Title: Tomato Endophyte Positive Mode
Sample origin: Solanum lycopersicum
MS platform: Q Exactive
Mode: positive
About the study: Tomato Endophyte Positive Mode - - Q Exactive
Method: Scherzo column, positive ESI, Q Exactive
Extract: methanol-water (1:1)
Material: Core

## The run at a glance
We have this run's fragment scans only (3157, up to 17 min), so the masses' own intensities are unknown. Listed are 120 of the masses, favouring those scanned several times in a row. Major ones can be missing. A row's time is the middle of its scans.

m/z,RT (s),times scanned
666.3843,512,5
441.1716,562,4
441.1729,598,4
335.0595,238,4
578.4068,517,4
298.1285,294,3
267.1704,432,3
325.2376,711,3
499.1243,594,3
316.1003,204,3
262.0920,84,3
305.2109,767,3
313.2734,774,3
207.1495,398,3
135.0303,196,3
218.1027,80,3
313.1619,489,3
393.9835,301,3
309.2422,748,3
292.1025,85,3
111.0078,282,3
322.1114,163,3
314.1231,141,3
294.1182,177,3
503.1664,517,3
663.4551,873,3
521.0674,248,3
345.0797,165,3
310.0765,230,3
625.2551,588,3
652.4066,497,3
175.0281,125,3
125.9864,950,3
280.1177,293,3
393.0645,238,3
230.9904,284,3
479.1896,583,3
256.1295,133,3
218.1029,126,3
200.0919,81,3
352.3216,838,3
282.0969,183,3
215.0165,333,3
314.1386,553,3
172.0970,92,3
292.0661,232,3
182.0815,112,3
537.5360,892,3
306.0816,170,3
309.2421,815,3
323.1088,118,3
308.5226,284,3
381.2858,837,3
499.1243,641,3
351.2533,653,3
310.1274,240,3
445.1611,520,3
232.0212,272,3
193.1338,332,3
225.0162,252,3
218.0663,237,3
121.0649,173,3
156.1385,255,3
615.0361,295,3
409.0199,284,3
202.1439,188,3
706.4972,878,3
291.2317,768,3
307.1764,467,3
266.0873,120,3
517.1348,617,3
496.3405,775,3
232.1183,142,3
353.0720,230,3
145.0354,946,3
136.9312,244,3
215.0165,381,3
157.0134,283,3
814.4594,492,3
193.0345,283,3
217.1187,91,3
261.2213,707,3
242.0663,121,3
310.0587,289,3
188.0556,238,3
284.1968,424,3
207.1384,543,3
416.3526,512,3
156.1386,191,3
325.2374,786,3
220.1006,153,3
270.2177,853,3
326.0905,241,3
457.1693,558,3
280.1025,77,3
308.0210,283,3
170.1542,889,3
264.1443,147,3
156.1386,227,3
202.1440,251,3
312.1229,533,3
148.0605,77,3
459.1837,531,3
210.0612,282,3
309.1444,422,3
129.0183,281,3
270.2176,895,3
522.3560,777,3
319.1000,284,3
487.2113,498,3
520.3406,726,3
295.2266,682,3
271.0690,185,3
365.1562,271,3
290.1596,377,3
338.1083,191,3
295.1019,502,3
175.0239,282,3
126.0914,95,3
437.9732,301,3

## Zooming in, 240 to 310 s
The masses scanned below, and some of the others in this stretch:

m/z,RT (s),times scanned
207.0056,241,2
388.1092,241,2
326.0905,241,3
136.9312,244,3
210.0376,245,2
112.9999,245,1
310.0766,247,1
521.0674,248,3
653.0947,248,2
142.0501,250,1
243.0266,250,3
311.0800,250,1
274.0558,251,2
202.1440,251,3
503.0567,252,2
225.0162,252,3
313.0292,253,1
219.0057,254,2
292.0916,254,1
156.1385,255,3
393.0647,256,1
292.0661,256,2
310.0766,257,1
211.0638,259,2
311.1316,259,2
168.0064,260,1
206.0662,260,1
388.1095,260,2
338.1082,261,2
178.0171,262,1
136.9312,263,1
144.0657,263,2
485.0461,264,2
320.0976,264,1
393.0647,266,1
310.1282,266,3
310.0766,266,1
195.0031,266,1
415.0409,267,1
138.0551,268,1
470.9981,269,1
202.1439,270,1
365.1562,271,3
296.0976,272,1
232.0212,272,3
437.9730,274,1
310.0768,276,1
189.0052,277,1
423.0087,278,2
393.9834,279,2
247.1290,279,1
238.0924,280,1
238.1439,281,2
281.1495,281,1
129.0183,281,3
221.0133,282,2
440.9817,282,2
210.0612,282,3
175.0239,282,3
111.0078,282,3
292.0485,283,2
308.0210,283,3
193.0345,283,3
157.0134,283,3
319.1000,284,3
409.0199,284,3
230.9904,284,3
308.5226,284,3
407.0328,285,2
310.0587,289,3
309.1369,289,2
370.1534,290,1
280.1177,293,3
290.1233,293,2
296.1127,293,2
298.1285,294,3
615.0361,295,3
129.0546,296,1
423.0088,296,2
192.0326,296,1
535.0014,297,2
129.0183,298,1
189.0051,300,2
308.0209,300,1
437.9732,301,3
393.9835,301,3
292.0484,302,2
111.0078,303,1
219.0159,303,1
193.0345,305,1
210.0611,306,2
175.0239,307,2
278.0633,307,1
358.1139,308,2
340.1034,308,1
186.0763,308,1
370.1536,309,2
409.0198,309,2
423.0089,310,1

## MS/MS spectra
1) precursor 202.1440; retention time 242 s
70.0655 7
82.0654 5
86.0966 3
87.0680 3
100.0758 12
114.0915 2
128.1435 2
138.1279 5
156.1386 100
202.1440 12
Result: Likely formula C10H19NO3 ([M+H]+, ion C10H20NO3+). Estimated probability 0.99. Class: Carboxylic acids and derivatives.
Structure candidates for C10H19NO3 [M+H]+, most likely first: 8% CC(=O)C(C)NC(CC(C)C)C(=O)O (in silico); 7% CCC(C)C(NC(C)C(C)=O)C(=O)O (in silico); 85% not listed
Peak assignments: 70.0655 C4H8N+ (loss of C6H12O3); 82.0654 C5H8N+ (loss of C5H12O3); 100.0758 C5H10NO+ (loss of C5H10O2); 138.1279 C9H16N+ (loss of CH2O2 + H2O); 156.1386 C9H18NO+ (loss of CH2O2); 202.1440 C10H20NO3+ precursor

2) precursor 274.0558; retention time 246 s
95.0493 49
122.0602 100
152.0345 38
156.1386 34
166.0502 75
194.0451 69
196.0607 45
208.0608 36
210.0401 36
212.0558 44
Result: Ion formula probably C10H12NO8+. Estimated probability 0.50.
Peak assignments: 95.0493 C6H7O+ (loss of C4H5NO7); 122.0602 C7H8NO+ (loss of C3H4O7); 152.0345 C7H6NO3+ (loss of C3H6O5); 166.0502 C8H8NO3+ (loss of C2H4O5); 194.0451 C9H8NO4+ (loss of CH4O4); 196.0607 C9H10NO4+ (loss of CH2O4); 210.0401 C9H8NO5+ (loss of CH2O2 + H2O); 212.0558 C9H10NO5+ (loss of CH2O3)

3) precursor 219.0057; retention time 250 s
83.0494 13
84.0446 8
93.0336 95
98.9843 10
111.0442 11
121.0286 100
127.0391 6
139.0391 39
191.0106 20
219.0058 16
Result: Likely formula C7H7O6P ([M+H]+, ion C7H8O6P+). Estimated probability 0.72.
Peak assignments: 83.0494 C5H7O+ (loss of C2HO5P); 93.0336 C6H5O+ (loss of CH3O5P); 98.9843 H4O4P+ (loss of C7H4O2); 111.0442 C6H7O2+ (loss of CHO4P); 121.0286 C7H5O2+ (loss of H3PO4); 127.0391 C6H7O3+ (loss of CHO3P); 139.0391 C7H7O3+ (loss of HPO3); 191.0106 C6H8O5P+ (loss of CO); 219.0058 C7H8O6P+ precursor

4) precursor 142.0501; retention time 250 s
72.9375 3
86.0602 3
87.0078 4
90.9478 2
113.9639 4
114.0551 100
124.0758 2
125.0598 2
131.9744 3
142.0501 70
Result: Ion formula probably C6H8NO3+. Estimated probability 0.66.
Peak assignments: 114.0551 C5H8NO2+ (loss of CO); 142.0501 C6H8NO3+ precursor

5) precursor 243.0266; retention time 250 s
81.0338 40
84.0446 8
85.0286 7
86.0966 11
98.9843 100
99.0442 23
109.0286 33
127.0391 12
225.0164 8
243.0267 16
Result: Small ions: 109.0286 C6H5O2+, 99.0442 C5H7O2+, 85.0286 C4H5O2+, 84.0446 C4H6NO+, 81.0338 C5H5O+.

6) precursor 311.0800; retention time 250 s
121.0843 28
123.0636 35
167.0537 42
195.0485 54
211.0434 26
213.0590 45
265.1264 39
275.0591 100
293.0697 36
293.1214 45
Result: Precursor loses H2O to 293.0697, 2 H2O to 275.0591.

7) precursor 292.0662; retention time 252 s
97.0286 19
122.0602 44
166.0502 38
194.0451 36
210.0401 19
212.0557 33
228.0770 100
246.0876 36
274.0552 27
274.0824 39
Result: Precursor loses H2O to 274.0552. Small ions: 97.0286 C5H5O2+.

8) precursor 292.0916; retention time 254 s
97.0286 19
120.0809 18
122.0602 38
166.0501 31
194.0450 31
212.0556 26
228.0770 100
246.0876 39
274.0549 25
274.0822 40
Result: Ion formula probably C13H14N3O5+. Estimated probability 0.74.
Peak assignments: 97.0286 C5H5O2+ (loss of C8H9N3O3); 120.0809 C8H10N+ (loss of C5H4N2O5); 122.0602 C7H8NO+ (loss of C6H6N2O4); 166.0501 C8H8NO3+ (loss of C5H6N2O2); 194.0450 C9H8NO4+ (loss of C4H6N2O); 212.0556 C9H10NO5+ (loss of C4H4N2); 228.0770 C12H10N3O2+ (loss of CH2O2 + H2O); 246.0876 C12H12N3O3+ (loss of CH2O2); 274.0822 C13H12N3O4+ (loss of H2O)

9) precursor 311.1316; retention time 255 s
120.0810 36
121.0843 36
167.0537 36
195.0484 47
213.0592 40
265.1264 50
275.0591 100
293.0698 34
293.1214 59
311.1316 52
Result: Ion formula probably C15H20NO6+. What was isolated is the M+1 isotope of that ion.

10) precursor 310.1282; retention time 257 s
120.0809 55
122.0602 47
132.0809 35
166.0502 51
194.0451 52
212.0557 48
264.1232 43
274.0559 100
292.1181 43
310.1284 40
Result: Ion formula probably C15H20NO6+. Estimated probability 0.74.
Peak assignments: 120.0809 C8H10N+ (loss of C7H10O6); 122.0602 C7H8NO+ (loss of C8H12O5); 132.0809 C9H10N+ (loss of C6H10O6); 166.0502 C8H8NO3+ (loss of C7H12O3); 194.0451 C9H8NO4+ (loss of C6H12O2); 212.0557 C9H10NO5+ (loss of C6H10O); 264.1232 C14H18NO4+ (loss of CH2O2); 292.1181 C15H18NO5+ (loss of H2O); 310.1284 C15H20NO6+ precursor

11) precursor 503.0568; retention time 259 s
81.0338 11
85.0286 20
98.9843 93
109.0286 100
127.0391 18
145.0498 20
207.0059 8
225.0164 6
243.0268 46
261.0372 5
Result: [M+H]+ of C12H24O17P2; a weak lead is O=P(O)(O)OCC1OC(OC2C(COP(=O)(O)O)OC(O)C(O)C2O)C(O)C(O)C1O or something close to it. Estimated probability 0.50. Class: Organooxygen compounds.
Structure candidates for C12H24O17P2 [M+H]+, most likely first: 18% O=P(O)(O)OCC1OC(OC2C(COP(=O)(O)O)OC(O)C(O)C2O)C(O)C(O)C1O; 10% O=P(O)(O)OCC1OC(OC2OC(COP(=O)(O)O)C(O)C(O)C2O)C(O)C(O)C1O; 9% O=P(O)(O)OCC1OC(OP(=O)(O)OCC2OC(O)C(O)C(O)C2O)C(O)C(O)C1O; 9% O=C(COP(=O)(O)OCC(=O)C(O)C(O)C(O)COP(=O)(O)O)C(O)C(O)C(O)CO; 5% O=P(O)(O)OC1C(O)C(O)C(O)C(O)C1OC1C(O)C(O)C(O)C(O)C1OP(=O)(O)O; 49% not listed
Peak assignments: 81.0338 C5H5O+; 85.0286 C4H5O2+; 98.9843 H4O4P+; 109.0286 C6H5O2+; 127.0391 C6H7O3+; 145.0498 C6H9O4+; 207.0059 C6H8O6P+; 225.0164 C6H10O7P+; 243.0268 C6H12O8P+; 261.0372 C6H14O9P+

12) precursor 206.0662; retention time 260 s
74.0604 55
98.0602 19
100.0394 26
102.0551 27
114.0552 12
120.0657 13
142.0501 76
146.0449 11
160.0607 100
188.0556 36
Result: Likely formula C7H11NO6 ([M+H]+, ion C7H12NO6+). Estimated probability 0.99. Class: Carboxylic acids and derivatives.
Structure candidates for C7H11NO6 [M+H]+, most likely first: 19% CC(O)C(NC(=O)CC(=O)O)C(=O)O (in silico); 6% 2-amino-4-(2-carboxyacetyl)oxybutanoic acid, NC(CCOC(=O)CC(=O)O)C(=O)O; 75% not listed
Peak assignments: 74.0604 C3H8NO+ (loss of C4H4O5); 98.0602 C5H8NO+ (loss of C2H4O5); 100.0394 C4H6NO2+ (loss of C3H6O4); 102.0551 C4H8NO2+ (loss of C3H4O4); 114.0552 C5H8NO2+ (loss of C2H4O4); 120.0657 C4H10NO3+ (loss of C3H2O3); 142.0501 C6H8NO3+ (loss of CH2O2 + H2O); 146.0449 C5H8NO4+ (loss of C2H4O2); 160.0607 C6H10NO4+ (loss of CH2O2); 188.0556 C7H10NO5+ (loss of H2O)

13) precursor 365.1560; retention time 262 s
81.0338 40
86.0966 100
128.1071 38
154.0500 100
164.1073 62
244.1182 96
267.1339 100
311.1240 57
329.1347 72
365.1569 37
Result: Likely formula C14H24N2O9 ([M+H]+, ion C14H25N2O9+). Estimated probability 0.97. Class: Carboxylic acids and derivatives.
Structure candidates for C14H24N2O9 [M+H]+, most likely first: 15% CC(C)CC(NC(=O)C1OC(O)C(O)C(O)C1O)C(=O)NCC(=O)O (in silico); 85% not listed
Peak assignments: 81.0338 C5H5O+; 86.0966 C5H12N+; 128.1071 C7H14NO+; 154.0500 C7H8NO3+; 164.1073 C10H14NO+; 244.1182 C11H18NO5+ (loss of C3H7NO4); 267.1339 C13H19N2O4+; 311.1240 C14H19N2O6+ (loss of 3 H2O); 329.1347 C14H21N2O7+ (loss of 2 H2O); 365.1569 C14H25N2O9+ precursor

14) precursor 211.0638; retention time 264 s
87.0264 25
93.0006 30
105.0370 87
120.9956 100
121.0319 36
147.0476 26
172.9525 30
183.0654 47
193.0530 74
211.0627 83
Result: Likely formula C7H14O5S ([M+H]+, ion C7H15O5S+). Estimated probability 0.89.
Peak assignments: 87.0264 C4H7S+ (loss of C3H8O5); 93.0006 C2H5O2S+ (loss of C5H10O3); 105.0370 C4H9OS+ (loss of C3H6O4); 120.9956 C3H5O3S+ (loss of C4H10O2); 121.0319 C4H9O2S+ (loss of C3H6O3); 147.0476 C6H11O2S+ (loss of CH2O2 + H2O); 193.0530 C7H13O4S+ (loss of H2O); 211.0627 C7H15O5S+ precursor

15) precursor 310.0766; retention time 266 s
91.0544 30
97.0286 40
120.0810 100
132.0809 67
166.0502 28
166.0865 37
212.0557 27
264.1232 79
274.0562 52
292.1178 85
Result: Precursor loses 2 H2O to 274.0562. Small ions: 97.0286 C5H5O2+, 91.0544 C7H7+.

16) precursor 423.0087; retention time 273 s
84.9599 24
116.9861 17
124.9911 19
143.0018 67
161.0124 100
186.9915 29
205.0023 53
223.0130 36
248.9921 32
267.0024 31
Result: Likely metal adduct ion. Estimated probability 0.62.

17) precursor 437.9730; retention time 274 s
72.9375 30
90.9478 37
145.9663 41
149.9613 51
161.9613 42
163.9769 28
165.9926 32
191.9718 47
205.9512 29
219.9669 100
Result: Likely inorganic or metal-containing ion. Estimated probability 0.80.

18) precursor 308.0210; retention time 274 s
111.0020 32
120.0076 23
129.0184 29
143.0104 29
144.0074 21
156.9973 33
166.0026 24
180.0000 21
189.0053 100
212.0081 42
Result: Probably not a sample metabolite as such: calcium adduct ion, CaC9H15NO6Cl+. Estimated probability 0.65.

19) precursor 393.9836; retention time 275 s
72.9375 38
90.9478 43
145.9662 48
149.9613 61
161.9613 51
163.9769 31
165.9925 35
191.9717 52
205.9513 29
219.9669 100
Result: Likely inorganic or metal-containing ion. Estimated probability 0.80.

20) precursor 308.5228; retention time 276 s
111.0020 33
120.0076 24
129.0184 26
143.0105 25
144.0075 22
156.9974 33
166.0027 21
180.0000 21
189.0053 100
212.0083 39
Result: Unknown.

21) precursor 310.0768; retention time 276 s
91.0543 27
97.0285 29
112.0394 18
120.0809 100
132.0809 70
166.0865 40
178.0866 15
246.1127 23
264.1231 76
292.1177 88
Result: Small ions: 112.0394 C5H6NO2+, 97.0285 C5H5O2+, 91.0543 C7H7+.

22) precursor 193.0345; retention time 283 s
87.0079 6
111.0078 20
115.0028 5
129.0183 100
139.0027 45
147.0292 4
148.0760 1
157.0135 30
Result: Level 2: Citric acid | C6H8O7 | [M+H]+ | OC(CC(=O)O)(CC(=O)O)C(=O)O. Class: Organic acids and derivatives / Carboxylic acids and derivatives.
Peak assignments: 87.0079 C3H3O3+ (loss of C3H6O4); 111.0078 C5H3O3+; 115.0028 C4H3O4+ (loss of C2H6O3); 129.0183 C5H5O4+ (loss of CH2O2 + H2O); 147.0292 C5H7O5+ (loss of CH2O2); 157.0135 C6H5O5+ (loss of 2 H2O)

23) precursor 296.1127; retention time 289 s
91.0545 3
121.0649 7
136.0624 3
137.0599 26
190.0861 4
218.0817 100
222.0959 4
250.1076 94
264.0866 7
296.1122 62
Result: Likely formula C14H17NO6 ([M+H]+, ion C14H18NO6+). Estimated probability 0.90.
Peak assignments: 121.0649 C8H9O+ (loss of C6H9NO5); 137.0599 C8H9O2+ (loss of C6H9NO4); 218.0817 C12H12NO3+ (loss of C2H6O3); 250.1076 C13H16NO4+ (loss of CH2O2); 264.0866 C13H14NO5+ (loss of CH4O); 296.1122 C14H18NO6+ precursor

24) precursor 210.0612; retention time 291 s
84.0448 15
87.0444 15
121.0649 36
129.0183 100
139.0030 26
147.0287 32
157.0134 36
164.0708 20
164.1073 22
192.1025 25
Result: Comes out with scan 22, and the two masses fit one molecule, C6H8O7, as [M+H]+ there and [M+NH4]+ here. That would make the ion C6H12NO7+.
Structure candidates, most likely first: 29% Citric acid, O=C(O)CC(O)(CC(=O)O)C(=O)O as [M+NH4]+; 4% 6-amino-2,3,4,5-tetrahydroxy-6-oxohexanoic acid, NC(=O)C(O)C(O)C(O)C(O)C(=O)O as [M+H]+; 3% 2-amino-2,4,5-trihydroxyhexanedioic acid, NC(O)(CC(O)C(O)C(=O)O)C(=O)O as [M+H]+; 3% Glucaro-1,4-lactone, O=C1OC(C(O)C(=O)O)C(O)C1O as [M+NH4]+; 61% not listed
Peak assignments: 87.0444 C4H7O2+ (loss of C2H5NO5); 129.0183 C5H5O4+; 147.0287 C5H7O5+ (loss of CH5NO2); 157.0134 C6H5O5+ (loss of 2 H2O + NH3)

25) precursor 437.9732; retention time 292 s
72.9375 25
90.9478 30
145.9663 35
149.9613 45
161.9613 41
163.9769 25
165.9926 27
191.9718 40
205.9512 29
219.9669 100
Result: Likely inorganic or metal-containing ion. Estimated probability 0.80.

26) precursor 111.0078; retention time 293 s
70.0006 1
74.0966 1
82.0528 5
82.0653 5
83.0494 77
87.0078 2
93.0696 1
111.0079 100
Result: Composition C5H3O3+; not identified further. Possibly formed in the source.

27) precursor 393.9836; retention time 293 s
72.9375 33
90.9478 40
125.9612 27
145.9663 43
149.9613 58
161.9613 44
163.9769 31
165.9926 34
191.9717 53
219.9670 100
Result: Likely inorganic or metal-containing ion. Estimated probability 0.80.

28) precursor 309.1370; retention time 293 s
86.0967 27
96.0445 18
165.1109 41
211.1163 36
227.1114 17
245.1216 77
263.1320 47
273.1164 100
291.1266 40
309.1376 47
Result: Ion formula probably C12H22NO8+. What was isolated is the M+1 isotope of that ion.

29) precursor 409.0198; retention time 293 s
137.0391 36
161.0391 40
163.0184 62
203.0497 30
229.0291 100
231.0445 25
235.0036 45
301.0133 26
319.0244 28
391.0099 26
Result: Likely metal adduct ion. Estimated probability 0.76.

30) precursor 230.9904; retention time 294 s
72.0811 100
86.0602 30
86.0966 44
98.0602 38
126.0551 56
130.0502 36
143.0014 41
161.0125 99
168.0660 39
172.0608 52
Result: Elutes with scan 22, and the two masses fit one molecule, C6H8O7, as [M+H]+ there and [M+K]+ here. Going by this scan only: Unassigned.

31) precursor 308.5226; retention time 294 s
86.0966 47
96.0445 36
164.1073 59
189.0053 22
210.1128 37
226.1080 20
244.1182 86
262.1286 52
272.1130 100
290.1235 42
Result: Small ions: 96.0445 C5H6NO+, 86.0966 C5H12N+.

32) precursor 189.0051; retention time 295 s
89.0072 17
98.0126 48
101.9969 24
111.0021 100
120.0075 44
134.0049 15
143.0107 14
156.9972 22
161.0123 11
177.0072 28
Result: No annotation.

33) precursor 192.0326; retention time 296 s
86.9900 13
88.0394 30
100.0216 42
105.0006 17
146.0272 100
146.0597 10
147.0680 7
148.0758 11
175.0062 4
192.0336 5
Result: Likely formula C6H9NO4S ([M+H]+, ion C6H10NO4S+). Estimated probability 0.97. Class: Carboxylic acids and derivatives.
Structure candidates for C6H9NO4S [M+H]+, most likely first: 50% 2-methyl-1,3-thiazolidine-2,4-dicarboxylic acid, CC1(C(=O)O)NC(C(=O)O)CS1; 8% 2-(carboxymethyl)-1,3-thiazolidine-4-carboxylic acid, O=C(O)CC1NC(C(=O)O)CS1; 5% 2-methyl-1,3-thiazolidine-2,5-dicarboxylic acid, CC1(C(=O)O)NCC(C(=O)O)S1; 4% thiomorpholine-3,5-dicarboxylic acid, O=C(O)C1CSCC(C(=O)O)N1; 33% not listed
Peak assignments: 86.9900 C3H3OS+ (loss of C3H7NO3); 88.0394 C3H6NO2+ (loss of C3H4O2S); 100.0216 C4H6NS+ (loss of C2H4O4); 105.0006 C3H5O2S+ (loss of C3H5NO2); 146.0272 C5H8NO2S+ (loss of CH2O2); 192.0336 C6H10NO4S+ precursor

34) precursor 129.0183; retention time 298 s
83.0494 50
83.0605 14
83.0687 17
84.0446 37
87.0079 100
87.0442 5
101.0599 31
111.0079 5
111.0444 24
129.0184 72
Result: Ion formula probably C5H5O4+. Possibly formed in the source.

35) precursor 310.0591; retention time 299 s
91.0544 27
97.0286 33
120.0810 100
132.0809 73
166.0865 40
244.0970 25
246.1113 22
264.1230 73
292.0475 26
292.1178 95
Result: Ion formula probably C10H16NO8S+. This ion alone may not settle the call. Estimated probability 0.52.
Peak assignments: 91.0544 C7H7+; 97.0286 C5H5O2+; 120.0810 C8H10N+ (loss of C2H6O8S); 132.0809 C9H10N+; 166.0865 C9H12NO2+ (loss of CH4O6S)

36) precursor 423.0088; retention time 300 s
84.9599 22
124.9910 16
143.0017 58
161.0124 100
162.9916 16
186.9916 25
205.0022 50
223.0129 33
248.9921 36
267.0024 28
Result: Likely metal adduct ion. Estimated probability 0.62.

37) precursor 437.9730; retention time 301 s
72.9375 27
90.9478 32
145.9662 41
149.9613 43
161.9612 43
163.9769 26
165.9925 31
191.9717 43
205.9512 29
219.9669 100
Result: Likely inorganic or metal-containing ion. Estimated probability 0.80.

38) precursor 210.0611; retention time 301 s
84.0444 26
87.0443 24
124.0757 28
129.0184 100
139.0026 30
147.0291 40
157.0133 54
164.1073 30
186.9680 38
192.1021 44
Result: Composition C6H12NO7+; not identified further. Estimated probability 0.99.
Peak assignments: 87.0443 C4H7O2+ (loss of C2H5NO5); 129.0184 C5H5O4+; 147.0291 C5H7O5+ (loss of CH5NO2); 157.0133 C6H5O5+ (loss of 2 H2O + NH3)

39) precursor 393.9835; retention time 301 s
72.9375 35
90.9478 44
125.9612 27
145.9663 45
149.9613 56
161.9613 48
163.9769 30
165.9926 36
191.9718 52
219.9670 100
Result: Likely inorganic or metal-containing ion. Estimated probability 0.80.

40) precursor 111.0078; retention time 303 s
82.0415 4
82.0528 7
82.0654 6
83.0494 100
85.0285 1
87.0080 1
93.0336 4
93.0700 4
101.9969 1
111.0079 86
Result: Composition C5H3O3+; not identified further. Possibly formed in the source.

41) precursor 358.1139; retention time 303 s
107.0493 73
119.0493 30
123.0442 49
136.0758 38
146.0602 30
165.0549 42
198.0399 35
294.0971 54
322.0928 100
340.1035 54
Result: Likely formula C15H19NO9 ([M+H]+, ion C15H20NO9+). Estimated probability 0.99. Class: Carboxylic acids and derivatives.
Structure candidates for C15H19NO9 [M+H]+, most likely first: 17% O=C(O)C(Cc1ccc(O)cc1)NC(=O)C1OC(O)C(O)C(O)C1O (in silico); 83% not listed
Peak assignments: 107.0493 C7H7O+; 119.0493 C8H7O+; 123.0442 C7H7O2+; 136.0758 C8H10NO+; 146.0602 C9H8NO+; 165.0549 C9H9O3+ (loss of C6H11NO6); 198.0399 C8H8NO5+ (loss of C7H12O4); 294.0971 C14H16NO6+ (loss of CH2O2 + H2O); 322.0928 C15H16NO7+ (loss of 2 H2O); 340.1035 C15H18NO8+ (loss of H2O)

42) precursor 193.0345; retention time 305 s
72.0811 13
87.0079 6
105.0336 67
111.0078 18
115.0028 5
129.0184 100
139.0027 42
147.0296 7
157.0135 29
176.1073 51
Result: [M+H]+ of C6H8O7, probably Citric acid, O=C(O)CC(O)(CC(=O)O)C(=O)O. Estimated probability 0.87. Class: Carboxylic acids and derivatives.
Structure candidates for C6H8O7 [M+H]+, most likely first: 87% Citric acid, O=C(O)CC(O)(CC(=O)O)C(=O)O; 13% not listed
Peak assignments: 87.0079 C3H3O3+ (loss of C3H6O4); 111.0078 C5H3O3+; 115.0028 C4H3O4+ (loss of C2H6O3); 129.0184 C5H5O4+ (loss of CH2O2 + H2O); 147.0296 C5H7O5+ (loss of CH2O2); 157.0135 C6H5O5+ (loss of 2 H2O)

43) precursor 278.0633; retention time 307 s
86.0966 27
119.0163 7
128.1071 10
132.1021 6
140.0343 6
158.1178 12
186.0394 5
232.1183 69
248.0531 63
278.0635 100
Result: Precursor loses CH2O to 248.0531. Small ions: 140.0343 C6H6NO3+.

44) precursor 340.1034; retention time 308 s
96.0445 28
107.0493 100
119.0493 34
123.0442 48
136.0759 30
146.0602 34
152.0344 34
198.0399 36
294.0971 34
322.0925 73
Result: Elutes with scan 41, and together they fit one molecule, C15H19NO9, as [M+H]+ there and [M+H-H2O]+ here. That would make the ion C15H18NO8+.
Peak assignments: 96.0445 C5H6NO+; 107.0493 C7H7O+; 119.0493 C8H7O+; 123.0442 C7H7O2+; 136.0759 C8H10NO+; 146.0602 C9H8NO+ (loss of C6H10O7); 152.0344 C7H6NO3+ (loss of C8H12O5); 198.0399 C8H8NO5+ (loss of C7H10O3); 294.0971 C14H16NO6+ (loss of CH2O2); 322.0925 C15H16NO7+ (loss of H2O)

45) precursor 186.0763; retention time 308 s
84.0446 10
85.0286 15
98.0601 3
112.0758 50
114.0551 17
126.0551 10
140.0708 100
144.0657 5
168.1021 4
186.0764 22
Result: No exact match. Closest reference: Monomethyl glutaric acid, COC(=O)CCCC(=O)O ([M+H-H2O]+ 129.0546), shifted by +57.0215 (+C2H3NO). That gives C8H12NO4+. Treat the relationship as a lead only.
Peak assignments: 85.0286 C4H5O2+ (loss of C4H7NO2); 112.0758 C6H10NO+ (loss of C2H2O3); 114.0551 C5H8NO2+ (loss of C3H4O2); 126.0551 C6H8NO2+ (loss of C2H4O2); 140.0708 C7H10NO2+ (loss of CH2O2); 186.0764 C8H12NO4+ precursor

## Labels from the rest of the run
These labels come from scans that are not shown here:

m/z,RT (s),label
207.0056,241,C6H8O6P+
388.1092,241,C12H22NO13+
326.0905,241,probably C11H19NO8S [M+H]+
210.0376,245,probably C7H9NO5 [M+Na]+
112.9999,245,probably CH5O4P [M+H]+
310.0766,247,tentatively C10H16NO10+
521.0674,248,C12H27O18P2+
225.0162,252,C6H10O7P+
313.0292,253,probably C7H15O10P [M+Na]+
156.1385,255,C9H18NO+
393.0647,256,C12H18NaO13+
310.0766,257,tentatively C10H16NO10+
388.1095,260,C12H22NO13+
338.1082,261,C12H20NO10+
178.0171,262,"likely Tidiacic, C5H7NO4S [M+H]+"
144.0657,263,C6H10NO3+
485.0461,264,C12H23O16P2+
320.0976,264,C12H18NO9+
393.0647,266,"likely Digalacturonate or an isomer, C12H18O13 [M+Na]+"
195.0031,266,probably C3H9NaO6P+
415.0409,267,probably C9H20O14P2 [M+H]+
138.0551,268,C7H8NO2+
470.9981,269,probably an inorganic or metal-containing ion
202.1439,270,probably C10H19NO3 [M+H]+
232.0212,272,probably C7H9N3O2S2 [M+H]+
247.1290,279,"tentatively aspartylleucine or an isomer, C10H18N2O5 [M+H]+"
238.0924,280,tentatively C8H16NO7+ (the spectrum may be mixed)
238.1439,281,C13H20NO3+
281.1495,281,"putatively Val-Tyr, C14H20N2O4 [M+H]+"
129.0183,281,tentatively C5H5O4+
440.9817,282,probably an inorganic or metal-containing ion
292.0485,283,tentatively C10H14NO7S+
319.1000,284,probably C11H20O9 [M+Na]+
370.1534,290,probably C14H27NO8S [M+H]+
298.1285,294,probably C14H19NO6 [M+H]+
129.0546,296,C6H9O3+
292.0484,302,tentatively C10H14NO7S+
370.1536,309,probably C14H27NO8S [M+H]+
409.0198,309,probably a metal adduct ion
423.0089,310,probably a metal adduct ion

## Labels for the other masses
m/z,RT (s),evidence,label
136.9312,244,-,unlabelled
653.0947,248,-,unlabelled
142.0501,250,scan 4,tentatively C6H8NO3+
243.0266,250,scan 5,unlabelled
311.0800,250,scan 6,unlabelled
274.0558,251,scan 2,tentatively C10H12NO8+
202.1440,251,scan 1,probably C10H19NO3 [M+H]+
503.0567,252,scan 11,"tentatively O=P(O)(O)OCC1OC(OC2C(COP(=O)(O)O)OC(O)C(O)C2O)C(O)C(O)C1O or an isomer, C12H24O17P2 [M+H]+"
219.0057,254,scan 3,probably C7H7O6P [M+H]+
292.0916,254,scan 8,tentatively C13H14N3O5+
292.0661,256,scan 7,unlabelled
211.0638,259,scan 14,probably C7H14O5S [M+H]+
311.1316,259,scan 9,perhaps an isotope peak of C15H20NO6+
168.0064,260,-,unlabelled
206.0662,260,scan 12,probably C7H11NO6 [M+H]+
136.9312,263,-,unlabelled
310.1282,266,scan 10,tentatively C15H20NO6+
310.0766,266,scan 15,unlabelled
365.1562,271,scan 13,probably C14H24N2O9 [M+H]+
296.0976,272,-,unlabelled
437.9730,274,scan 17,probably an inorganic or metal-containing ion
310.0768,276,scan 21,unlabelled
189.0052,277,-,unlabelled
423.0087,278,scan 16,probably a metal adduct ion
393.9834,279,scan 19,probably an inorganic or metal-containing ion
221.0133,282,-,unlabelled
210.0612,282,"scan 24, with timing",probably [M+NH4]+ of the molecule that gives 193.0345 (putatively Citric acid)
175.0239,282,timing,probably [M+H-H2O]+ of the molecule that gives 193.0345 (putatively Citric acid)
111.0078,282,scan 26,probably C5H3O3+
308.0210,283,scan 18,probably a calcium adduct ion
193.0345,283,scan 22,"putatively Citric acid, C6H8O7 [M+H]+"
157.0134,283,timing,probably [M+H-2H2O]+ of the molecule that gives 193.0345 (putatively Citric acid)
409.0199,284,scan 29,probably a metal adduct ion
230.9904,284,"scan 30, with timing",probably [M+K]+ of the molecule that gives 193.0345 (putatively Citric acid)
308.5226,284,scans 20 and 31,unlabelled
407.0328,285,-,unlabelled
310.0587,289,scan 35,tentatively C10H16NO8S+
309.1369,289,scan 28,perhaps an isotope peak of C12H22NO8+
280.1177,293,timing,probably [M+H-H2O]+ of the molecule that gives 298.1285 (C14H19NO6)
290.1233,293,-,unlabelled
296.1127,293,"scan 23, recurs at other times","probably C14H17NO6 [M+H]+ (perhaps background, or a peak's tail)"
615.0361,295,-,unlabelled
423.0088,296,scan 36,probably a metal adduct ion
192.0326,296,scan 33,probably C6H9NO4S [M+H]+
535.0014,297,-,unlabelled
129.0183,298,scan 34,tentatively C5H5O4+
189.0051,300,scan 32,unlabelled
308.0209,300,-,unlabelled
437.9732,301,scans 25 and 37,probably an inorganic or metal-containing ion
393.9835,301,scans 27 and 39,probably an inorganic or metal-containing ion
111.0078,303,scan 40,probably C5H3O3+
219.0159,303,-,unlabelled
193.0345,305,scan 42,"likely Citric acid, C6H8O7 [M+H]+"
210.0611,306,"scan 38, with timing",probably [M+NH4]+ of the molecule that gives 193.0345 (likely Citric acid)
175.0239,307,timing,probably [M+H-H2O]+ of the molecule that gives 193.0345 (likely Citric acid)
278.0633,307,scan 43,unlabelled
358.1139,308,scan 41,probably C15H19NO9 [M+H]+
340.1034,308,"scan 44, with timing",probably [M+H-H2O]+ of the molecule that gives 358.1139 (C15H19NO9)
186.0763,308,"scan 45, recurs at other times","C8H12NO4+ (perhaps background, or a peak's tail)"

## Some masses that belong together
- At 283 s, 5 masses probably come from one molecule, putatively Citric acid (C6H8O7): 193.0345 [M+H]+, 210.0612 [M+NH4]+, 230.9904 [M+K]+, 175.0239 [M+H-H2O]+ and 157.0134 [M+H-2H2O]+.
- At 294 s, 2 masses probably come from one molecule, C14H19NO6: 298.1285 [M+H]+ and 280.1177 [M+H-H2O]+.
- At 305 s, 3 masses probably come from one molecule, likely Citric acid (C6H8O7): 193.0345 [M+H]+, 210.0611 [M+NH4]+ and 175.0239 [M+H-H2O]+.
- At 308 s, 2 masses probably come from one molecule, C15H19NO9: 358.1139 [M+H]+ and 340.1034 [M+H-H2O]+.